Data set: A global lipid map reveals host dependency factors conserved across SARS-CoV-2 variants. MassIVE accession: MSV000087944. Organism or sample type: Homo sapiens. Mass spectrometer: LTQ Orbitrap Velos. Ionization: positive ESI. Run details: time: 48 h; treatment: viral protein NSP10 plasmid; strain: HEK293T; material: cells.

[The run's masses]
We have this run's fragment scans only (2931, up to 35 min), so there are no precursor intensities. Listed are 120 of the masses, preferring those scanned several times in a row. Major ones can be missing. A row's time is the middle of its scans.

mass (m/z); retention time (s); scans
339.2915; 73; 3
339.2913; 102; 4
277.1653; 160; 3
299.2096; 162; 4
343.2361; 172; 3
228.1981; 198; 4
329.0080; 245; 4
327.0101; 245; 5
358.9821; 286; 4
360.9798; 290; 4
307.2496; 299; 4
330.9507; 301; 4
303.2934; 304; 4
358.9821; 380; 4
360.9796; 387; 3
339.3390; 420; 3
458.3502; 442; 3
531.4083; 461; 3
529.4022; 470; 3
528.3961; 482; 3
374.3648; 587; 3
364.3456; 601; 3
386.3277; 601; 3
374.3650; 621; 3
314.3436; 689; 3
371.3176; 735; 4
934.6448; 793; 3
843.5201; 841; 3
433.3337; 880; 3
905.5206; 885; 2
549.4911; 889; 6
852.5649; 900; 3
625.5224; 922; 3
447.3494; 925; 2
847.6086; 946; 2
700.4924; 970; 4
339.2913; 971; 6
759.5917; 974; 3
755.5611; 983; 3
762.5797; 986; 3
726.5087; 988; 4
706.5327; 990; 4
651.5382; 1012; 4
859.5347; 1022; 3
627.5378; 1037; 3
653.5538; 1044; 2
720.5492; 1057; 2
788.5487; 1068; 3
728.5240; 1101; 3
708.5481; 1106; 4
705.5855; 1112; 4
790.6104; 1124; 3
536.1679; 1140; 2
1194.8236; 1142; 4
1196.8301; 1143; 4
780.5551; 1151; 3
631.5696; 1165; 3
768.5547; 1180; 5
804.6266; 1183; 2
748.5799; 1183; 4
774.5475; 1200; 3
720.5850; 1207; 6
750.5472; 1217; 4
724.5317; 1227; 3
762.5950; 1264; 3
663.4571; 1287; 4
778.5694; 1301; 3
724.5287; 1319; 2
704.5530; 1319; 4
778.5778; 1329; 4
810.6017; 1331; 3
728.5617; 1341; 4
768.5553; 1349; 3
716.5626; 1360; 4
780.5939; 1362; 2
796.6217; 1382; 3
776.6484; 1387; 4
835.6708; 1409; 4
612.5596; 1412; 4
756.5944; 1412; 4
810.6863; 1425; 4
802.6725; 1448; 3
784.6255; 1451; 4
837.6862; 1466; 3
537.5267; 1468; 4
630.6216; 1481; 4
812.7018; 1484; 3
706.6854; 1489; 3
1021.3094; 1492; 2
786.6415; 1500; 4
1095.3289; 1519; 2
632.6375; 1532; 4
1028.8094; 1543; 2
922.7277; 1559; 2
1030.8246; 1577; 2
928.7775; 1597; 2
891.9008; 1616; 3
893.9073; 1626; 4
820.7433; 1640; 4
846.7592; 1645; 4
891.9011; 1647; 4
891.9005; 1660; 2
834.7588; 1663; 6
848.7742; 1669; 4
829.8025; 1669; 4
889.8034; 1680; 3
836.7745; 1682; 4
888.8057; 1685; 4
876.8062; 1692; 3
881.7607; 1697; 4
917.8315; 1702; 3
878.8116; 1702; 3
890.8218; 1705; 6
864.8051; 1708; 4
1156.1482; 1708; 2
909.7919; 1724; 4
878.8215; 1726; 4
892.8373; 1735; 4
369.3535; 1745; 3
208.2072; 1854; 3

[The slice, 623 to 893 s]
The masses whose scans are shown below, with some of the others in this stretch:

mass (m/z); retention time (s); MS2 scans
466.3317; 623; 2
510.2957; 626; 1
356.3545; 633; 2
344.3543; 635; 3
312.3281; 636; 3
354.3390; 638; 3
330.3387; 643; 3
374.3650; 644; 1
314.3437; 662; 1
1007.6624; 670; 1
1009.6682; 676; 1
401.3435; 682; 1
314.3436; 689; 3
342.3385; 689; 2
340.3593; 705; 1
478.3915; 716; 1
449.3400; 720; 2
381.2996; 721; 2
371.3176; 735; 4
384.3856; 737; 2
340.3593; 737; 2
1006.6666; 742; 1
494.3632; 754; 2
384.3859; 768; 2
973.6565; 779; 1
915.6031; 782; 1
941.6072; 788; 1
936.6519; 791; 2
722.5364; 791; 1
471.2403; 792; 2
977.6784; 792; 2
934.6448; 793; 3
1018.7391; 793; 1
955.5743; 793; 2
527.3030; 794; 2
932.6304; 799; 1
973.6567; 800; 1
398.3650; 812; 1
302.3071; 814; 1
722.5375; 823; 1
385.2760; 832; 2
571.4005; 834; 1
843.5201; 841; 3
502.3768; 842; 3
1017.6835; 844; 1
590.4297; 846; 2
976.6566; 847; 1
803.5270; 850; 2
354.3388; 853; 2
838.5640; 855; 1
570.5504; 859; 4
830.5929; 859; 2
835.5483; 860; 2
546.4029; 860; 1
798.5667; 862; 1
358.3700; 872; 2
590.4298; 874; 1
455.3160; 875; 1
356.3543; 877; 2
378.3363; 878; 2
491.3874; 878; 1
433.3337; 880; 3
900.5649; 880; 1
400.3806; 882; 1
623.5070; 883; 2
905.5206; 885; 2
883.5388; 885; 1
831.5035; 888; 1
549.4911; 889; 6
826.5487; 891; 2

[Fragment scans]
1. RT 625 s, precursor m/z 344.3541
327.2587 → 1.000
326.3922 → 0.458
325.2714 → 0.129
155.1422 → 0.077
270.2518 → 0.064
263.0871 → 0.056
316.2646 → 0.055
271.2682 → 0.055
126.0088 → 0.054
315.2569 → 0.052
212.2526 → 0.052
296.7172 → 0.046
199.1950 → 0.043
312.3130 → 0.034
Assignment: Tentative composition C21H46NO2+. Much of the strong signal is not assigned to this ion.

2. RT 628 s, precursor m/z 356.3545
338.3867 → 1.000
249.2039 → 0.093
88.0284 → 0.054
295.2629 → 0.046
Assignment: Ion formula C22H46NO2+; adduct and structure open. Much of the strong signal is not assigned to this ion.

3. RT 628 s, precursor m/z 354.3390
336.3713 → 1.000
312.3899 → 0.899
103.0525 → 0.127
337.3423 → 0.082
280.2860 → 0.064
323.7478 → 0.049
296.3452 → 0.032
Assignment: Tentative composition C22H44NO2+. A better scan would help confirm this. Much of the strong signal is not assigned to this ion.

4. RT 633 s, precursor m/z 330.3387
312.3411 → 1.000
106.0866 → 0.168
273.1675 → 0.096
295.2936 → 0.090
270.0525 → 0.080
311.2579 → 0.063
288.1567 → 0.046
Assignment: Tentative composition C20H44NO2+. Much of the strong signal is not assigned to this ion.

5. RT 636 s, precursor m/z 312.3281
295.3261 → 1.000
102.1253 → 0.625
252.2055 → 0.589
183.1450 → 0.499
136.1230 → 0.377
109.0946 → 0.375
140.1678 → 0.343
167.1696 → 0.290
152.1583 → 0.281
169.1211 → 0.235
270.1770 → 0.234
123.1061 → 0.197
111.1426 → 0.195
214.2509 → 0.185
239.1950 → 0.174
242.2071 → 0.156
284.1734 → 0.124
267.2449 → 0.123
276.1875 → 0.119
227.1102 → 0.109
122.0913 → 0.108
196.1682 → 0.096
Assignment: Tentative composition C20H42NO+. Much of the strong signal is not assigned to this ion.

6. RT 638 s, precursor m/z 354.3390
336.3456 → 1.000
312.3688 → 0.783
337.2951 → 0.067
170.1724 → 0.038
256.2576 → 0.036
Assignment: Tentative composition C22H44NO2+. A better scan would help confirm this. Much of the strong signal is not assigned to this ion.

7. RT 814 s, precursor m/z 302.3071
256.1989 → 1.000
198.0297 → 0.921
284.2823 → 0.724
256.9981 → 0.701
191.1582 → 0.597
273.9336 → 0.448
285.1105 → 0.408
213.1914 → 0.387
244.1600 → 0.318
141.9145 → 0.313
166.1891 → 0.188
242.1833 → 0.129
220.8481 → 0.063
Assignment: Ion formula C18H40NO2+; adduct and structure open. Much of the strong signal is not assigned to this ion.

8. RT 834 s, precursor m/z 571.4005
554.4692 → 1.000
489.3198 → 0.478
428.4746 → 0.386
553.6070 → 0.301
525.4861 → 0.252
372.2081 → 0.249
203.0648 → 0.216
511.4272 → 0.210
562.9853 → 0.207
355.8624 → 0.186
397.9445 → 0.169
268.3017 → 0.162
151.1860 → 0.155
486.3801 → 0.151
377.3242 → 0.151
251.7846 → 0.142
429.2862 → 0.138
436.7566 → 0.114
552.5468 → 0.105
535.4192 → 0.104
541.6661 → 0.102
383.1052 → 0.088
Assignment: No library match. No formula scored well.

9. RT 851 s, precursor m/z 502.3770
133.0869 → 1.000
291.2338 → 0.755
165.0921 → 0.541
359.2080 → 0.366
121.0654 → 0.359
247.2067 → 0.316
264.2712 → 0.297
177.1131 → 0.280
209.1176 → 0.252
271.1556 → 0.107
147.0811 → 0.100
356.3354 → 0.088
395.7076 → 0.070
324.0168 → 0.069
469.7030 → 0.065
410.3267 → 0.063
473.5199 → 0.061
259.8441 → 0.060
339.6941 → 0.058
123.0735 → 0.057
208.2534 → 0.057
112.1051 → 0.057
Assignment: Tentatively CCCCCCCCCc1ccc(OCCOCCOCCOCCOCCOCCO)cc1 or a related isomer (C27H48O7, [M+NH4]+). Estimated probability 0.51.
Ranked candidates for C27H48O7 [M+NH4]+:
- CCCCCCCCCc1ccc(OCCOCCOCCOCCOCCOCCO)cc1: 0.37
- CCCCCCC(C)(C)c1ccc(OCCOCCOCCOCCOCCOCCO)cc1: 0.29
- CCC(C)CCC(CC)c1ccc(OCCOCCOCCOCCOCCOCCO)cc1: 0.04
- none of these: 0.30

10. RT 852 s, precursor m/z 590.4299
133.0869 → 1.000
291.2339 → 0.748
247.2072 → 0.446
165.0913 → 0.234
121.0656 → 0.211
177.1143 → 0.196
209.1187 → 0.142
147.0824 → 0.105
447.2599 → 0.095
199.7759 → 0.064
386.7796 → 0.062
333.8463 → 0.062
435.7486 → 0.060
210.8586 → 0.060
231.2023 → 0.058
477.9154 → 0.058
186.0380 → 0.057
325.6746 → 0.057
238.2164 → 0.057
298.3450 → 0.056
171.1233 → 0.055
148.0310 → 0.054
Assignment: Tentatively CCCCCCCCCc1ccc(OCCOCCOCCOCCOCCOCCOCCOCCO)cc1 or a related isomer (C31H56O9, [M+NH4]+). Estimated probability 0.52.
Ranked candidates for C31H56O9 [M+NH4]+:
- CCCCCCCCCc1ccc(OCCOCCOCCOCCOCCOCCOCCOCCO)cc1: 0.33
- CCC(C)CCC(CC)c1ccc(OCCOCCOCCOCCOCCOCCOCCOCCO)cc1: 0.04
- CCCCCCC(C)(C)c1ccc(OCCOCCOCCOCCOCCOCCOCCOCCO)cc1: 0.04
- CCCCC(CCCC)c1ccc(OCCOCCOCCOCCOCCOCCOCCOCCO)cc1: 0.03
- none of these: 0.56

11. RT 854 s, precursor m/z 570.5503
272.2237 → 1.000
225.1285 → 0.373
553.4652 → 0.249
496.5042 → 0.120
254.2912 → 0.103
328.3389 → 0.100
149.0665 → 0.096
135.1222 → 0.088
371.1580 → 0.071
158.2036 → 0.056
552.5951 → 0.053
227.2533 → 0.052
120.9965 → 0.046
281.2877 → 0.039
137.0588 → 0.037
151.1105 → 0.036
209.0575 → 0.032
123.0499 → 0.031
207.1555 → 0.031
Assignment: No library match. Candidate ion formulas, none certain: C35H72NO4+, score 0.16.

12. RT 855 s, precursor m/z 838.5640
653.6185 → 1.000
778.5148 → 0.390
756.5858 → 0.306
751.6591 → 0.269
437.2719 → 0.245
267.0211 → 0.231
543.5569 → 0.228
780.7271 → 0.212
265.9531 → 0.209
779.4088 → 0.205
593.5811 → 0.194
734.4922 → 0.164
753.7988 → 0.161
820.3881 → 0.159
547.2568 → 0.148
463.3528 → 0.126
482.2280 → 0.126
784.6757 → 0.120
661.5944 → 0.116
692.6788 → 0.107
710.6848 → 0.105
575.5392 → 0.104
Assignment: Tentative composition C46H81NO10P+. A better scan would help confirm this.

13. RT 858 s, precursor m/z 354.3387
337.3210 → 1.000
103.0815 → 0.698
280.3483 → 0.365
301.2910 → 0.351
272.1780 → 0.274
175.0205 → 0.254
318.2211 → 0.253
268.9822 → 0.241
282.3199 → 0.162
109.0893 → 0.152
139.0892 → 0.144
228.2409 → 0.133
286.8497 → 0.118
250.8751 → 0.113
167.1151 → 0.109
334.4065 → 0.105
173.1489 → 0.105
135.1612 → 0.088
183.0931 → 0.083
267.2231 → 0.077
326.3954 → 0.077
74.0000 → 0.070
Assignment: Tentative composition C22H44NO2+. A better scan would help confirm this. Much of the strong signal is not assigned to this ion.

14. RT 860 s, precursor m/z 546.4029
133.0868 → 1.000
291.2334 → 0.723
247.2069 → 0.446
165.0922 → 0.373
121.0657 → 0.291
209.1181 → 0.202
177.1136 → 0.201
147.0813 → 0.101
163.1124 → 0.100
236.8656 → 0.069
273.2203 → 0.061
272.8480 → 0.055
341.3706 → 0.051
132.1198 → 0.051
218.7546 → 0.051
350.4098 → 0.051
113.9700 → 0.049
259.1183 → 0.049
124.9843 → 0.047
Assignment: Tentatively CCCCCCCCCc1ccc(OCCOCCOCCOCCOCCOCCOCCO)cc1 or a related isomer (C29H52O8, [M+NH4]+). Estimated probability 0.51.
Ranked candidates for C29H52O8 [M+NH4]+:
- CCCCCCCCCc1ccc(OCCOCCOCCOCCOCCOCCOCCO)cc1: 0.21
- CCCCCCC(C)(C)c1ccc(OCCOCCOCCOCCOCCOCCOCCO)cc1: 0.17
- none of these: 0.62

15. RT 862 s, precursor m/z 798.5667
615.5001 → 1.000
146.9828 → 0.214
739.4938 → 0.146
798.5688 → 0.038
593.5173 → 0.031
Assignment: Likely formula C42H82NO9P ([M+Na]+, ion C42H82NNaO9P+). Estimated probability 0.76.

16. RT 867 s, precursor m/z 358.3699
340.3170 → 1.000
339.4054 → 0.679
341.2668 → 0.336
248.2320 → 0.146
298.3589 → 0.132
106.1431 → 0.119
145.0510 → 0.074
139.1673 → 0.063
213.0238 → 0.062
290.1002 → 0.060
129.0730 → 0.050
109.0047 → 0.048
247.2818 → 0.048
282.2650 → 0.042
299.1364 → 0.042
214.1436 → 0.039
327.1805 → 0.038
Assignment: Tentative composition C22H48NO2+.

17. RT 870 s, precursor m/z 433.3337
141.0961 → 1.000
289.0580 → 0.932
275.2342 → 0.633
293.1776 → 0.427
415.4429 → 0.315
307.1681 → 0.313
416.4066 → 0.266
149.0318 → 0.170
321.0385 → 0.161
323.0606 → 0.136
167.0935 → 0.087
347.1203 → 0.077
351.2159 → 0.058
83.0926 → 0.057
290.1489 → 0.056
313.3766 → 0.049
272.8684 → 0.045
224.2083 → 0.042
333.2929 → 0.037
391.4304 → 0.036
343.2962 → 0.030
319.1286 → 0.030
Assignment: Tentative composition C27H45O4+. A better scan would help confirm this. Much of the strong signal is not assigned to this ion.

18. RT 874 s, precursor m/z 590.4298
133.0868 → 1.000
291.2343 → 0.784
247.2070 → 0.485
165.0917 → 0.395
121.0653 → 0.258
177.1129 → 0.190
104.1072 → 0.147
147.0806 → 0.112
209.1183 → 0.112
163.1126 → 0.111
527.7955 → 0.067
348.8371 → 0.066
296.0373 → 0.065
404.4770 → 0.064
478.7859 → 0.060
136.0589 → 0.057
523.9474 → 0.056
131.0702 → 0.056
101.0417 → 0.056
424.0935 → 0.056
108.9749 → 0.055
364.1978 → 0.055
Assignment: Tentatively CCCCCCCCCc1ccc(OCCOCCOCCOCCOCCOCCOCCOCCO)cc1 or a related isomer (C31H56O9, [M+NH4]+). Estimated probability 0.52.
Ranked candidates for C31H56O9 [M+NH4]+:
- CCCCCCCCCc1ccc(OCCOCCOCCOCCOCCOCCOCCOCCO)cc1: 0.33
- CCC(C)CCC(CC)c1ccc(OCCOCCOCCOCCOCCOCCOCCOCCO)cc1: 0.04
- CCCCCCC(C)(C)c1ccc(OCCOCCOCCOCCOCCOCCOCCOCCO)cc1: 0.04
- CCCCC(CCCC)c1ccc(OCCOCCOCCOCCOCCOCCOCCOCCO)cc1: 0.03
- none of these: 0.56

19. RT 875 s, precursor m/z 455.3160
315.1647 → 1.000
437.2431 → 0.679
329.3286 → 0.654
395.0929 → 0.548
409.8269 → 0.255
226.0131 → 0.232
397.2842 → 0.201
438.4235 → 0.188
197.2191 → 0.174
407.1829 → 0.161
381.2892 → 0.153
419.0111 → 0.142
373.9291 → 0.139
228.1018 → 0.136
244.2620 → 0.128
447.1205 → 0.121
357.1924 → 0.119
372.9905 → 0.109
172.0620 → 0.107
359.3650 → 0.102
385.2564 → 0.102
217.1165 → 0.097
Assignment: Tentative composition C27H44NaO4+. Another ion of the same compound would help confirm this. Much of the strong signal is not assigned to this ion.

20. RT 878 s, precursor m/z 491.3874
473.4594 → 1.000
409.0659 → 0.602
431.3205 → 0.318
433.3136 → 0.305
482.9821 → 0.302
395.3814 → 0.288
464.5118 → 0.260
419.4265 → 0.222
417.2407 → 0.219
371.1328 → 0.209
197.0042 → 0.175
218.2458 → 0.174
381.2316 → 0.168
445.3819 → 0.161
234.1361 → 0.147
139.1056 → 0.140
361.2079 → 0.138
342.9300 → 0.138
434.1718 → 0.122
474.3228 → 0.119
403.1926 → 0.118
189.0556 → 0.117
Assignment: Tentative composition C29H51N2O4+. A better scan would help confirm this. Much of the strong signal is not assigned to this ion.

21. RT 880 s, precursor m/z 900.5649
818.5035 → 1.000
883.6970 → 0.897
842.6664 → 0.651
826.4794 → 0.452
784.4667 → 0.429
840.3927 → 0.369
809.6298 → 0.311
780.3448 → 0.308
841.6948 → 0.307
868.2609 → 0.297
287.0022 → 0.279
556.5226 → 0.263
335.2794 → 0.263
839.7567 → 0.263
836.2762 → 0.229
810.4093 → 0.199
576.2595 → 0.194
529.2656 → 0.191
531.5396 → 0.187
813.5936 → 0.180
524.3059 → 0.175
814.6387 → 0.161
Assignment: Tentative composition C47H83NO13P+. A better scan would help confirm this.

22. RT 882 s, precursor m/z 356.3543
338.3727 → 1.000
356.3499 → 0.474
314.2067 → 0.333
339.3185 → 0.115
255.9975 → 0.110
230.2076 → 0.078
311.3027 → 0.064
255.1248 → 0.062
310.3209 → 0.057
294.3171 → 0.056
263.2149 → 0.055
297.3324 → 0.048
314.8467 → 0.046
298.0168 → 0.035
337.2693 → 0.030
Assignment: Tentative composition C22H46NO2+. Much of the strong signal is not assigned to this ion.

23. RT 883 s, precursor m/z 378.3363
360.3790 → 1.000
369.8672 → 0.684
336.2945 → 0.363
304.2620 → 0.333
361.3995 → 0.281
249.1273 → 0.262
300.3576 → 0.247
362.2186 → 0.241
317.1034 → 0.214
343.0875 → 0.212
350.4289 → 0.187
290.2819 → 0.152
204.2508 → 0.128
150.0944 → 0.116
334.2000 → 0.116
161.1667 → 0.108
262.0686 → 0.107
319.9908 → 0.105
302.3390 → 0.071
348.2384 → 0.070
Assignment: Tentative composition C22H45NNaO2+. Another ion of the same compound would help confirm this. Much of the strong signal is not assigned to this ion.

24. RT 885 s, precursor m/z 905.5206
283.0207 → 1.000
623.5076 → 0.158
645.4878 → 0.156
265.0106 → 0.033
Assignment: [M+Na]+ of PI 38:6, C47H79O13P. Estimated probability 0.98.

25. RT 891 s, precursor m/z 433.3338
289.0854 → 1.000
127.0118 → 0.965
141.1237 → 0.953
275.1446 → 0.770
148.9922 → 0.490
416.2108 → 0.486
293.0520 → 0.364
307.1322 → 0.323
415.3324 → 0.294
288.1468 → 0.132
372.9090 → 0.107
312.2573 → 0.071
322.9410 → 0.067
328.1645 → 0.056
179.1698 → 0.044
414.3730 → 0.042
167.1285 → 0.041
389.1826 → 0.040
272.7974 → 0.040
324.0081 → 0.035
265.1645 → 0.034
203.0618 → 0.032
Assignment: Tentative composition C27H45O4+. A better scan would help confirm this. Much of the strong signal is not assigned to this ion.

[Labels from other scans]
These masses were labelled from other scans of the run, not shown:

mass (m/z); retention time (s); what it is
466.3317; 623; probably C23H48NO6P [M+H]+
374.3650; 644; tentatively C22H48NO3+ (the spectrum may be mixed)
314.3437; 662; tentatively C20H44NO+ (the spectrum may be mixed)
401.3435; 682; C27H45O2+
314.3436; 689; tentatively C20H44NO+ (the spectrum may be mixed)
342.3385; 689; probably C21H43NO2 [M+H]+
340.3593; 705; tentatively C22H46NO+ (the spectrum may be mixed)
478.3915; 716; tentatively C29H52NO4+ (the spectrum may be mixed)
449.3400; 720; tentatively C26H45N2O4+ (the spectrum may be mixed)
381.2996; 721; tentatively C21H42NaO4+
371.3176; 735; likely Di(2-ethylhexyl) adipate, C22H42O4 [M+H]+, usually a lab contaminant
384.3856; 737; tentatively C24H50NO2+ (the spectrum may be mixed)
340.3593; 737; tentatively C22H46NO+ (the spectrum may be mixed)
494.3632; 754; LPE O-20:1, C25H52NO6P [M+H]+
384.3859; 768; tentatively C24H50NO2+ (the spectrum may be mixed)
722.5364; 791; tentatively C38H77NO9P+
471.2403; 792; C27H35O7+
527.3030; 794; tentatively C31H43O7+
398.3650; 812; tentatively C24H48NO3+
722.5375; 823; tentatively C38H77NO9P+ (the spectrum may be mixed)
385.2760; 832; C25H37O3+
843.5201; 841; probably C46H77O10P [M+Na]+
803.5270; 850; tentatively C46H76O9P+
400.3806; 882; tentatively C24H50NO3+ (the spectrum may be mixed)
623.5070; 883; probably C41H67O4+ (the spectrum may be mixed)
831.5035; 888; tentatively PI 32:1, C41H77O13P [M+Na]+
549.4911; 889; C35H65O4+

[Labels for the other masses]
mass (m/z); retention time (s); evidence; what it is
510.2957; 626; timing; probably [M+2Na-H]+ of the molecule that gives 466.3317 (C23H48NO6P)
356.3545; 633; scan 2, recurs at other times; probably C22H46NO2+ (the spectrum may be mixed) (perhaps background, or a peak's tail)
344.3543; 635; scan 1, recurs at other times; tentatively C21H46NO2+ (the spectrum may be mixed) (perhaps background, or a peak's tail)
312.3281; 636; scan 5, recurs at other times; tentatively C20H42NO+ (the spectrum may be mixed) (perhaps background, or a peak's tail)
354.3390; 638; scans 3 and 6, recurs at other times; tentatively C22H44NO2+ (the spectrum may be mixed) (perhaps background, or a peak's tail)
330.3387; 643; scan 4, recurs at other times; tentatively C20H44NO2+ (the spectrum may be mixed) (perhaps background, or a peak's tail)
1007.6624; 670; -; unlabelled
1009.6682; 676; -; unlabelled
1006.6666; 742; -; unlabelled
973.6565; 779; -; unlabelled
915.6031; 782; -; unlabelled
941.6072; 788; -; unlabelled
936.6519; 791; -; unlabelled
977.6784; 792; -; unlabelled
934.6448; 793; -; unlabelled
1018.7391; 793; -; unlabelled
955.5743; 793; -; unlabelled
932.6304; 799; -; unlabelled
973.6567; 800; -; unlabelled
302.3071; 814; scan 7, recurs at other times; probably C18H40NO2+ (the spectrum may be mixed) (perhaps background, or a peak's tail)
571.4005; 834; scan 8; unlabelled
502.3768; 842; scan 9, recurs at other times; tentatively CCCCCCCCCc1ccc(OCCOCCOCCOCCOCCOCCO)cc1 or an isomer, C27H48O7 [M+NH4]+, usually a lab contaminant (perhaps background, or a peak's tail)
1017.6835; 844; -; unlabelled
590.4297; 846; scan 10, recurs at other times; tentatively CCCCCCCCCc1ccc(OCCOCCOCCOCCOCCOCCOCCOCCO)cc1 or an isomer, C31H56O9 [M+NH4]+, usually a lab contaminant (perhaps background, or a peak's tail)
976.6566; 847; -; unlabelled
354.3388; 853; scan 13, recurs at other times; tentatively C22H44NO2+ (the spectrum may be mixed) (perhaps background, or a peak's tail)
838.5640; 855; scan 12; tentatively C46H81NO10P+
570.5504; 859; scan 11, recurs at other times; unlabelled (perhaps background, or a peak's tail)
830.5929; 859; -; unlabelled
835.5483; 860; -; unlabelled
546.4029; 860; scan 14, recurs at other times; tentatively CCCCCCCCCc1ccc(OCCOCCOCCOCCOCCOCCOCCO)cc1 or an isomer, C29H52O8 [M+NH4]+, usually a lab contaminant (perhaps background, or a peak's tail)
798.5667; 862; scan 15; probably C42H82NO9P [M+Na]+
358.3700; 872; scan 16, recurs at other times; tentatively C22H48NO2+ (perhaps background, or a peak's tail)
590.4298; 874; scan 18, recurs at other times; tentatively CCCCCCCCCc1ccc(OCCOCCOCCOCCOCCOCCOCCOCCO)cc1 or an isomer, C31H56O9 [M+NH4]+, usually a lab contaminant (perhaps background, or a peak's tail)
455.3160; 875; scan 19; tentatively C27H44NaO4+ (the spectrum may be mixed)
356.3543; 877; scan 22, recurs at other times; tentatively C22H46NO2+ (the spectrum may be mixed) (perhaps background, or a peak's tail)
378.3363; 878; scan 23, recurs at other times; tentatively C22H45NNaO2+ (the spectrum may be mixed) (perhaps background, or a peak's tail)
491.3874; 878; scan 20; tentatively C29H51N2O4+ (the spectrum may be mixed)
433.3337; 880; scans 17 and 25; tentatively C27H45O4+ (the spectrum may be mixed)
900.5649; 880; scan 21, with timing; probably [M+NH4]+ of the molecule that gives 905.5206 (PI 38:6)
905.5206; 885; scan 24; PI 38:6, C47H79O13P [M+Na]+
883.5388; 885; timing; probably [M+H]+ of the molecule that gives 905.5206 (PI 38:6)
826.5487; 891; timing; probably [M+NH4]+ of the molecule that gives 831.5035 (tentatively PI 32:1)

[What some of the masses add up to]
- At 623 s, 2 masses probably come from one molecule, C23H48NO6P: 466.3317 [M+H]+ and 510.2957 [M+2Na-H]+.
- At 885 s, 3 masses probably come from one molecule, PI 38:6 (C47H79O13P): 905.5206 [M+Na]+, 883.5388 [M+H]+ and 900.5649 [M+NH4]+.
- At 888 s, 2 masses probably come from one molecule, tentatively PI 32:1 (C41H77O13P): 831.5035 [M+Na]+ and 826.5487 [M+NH4]+.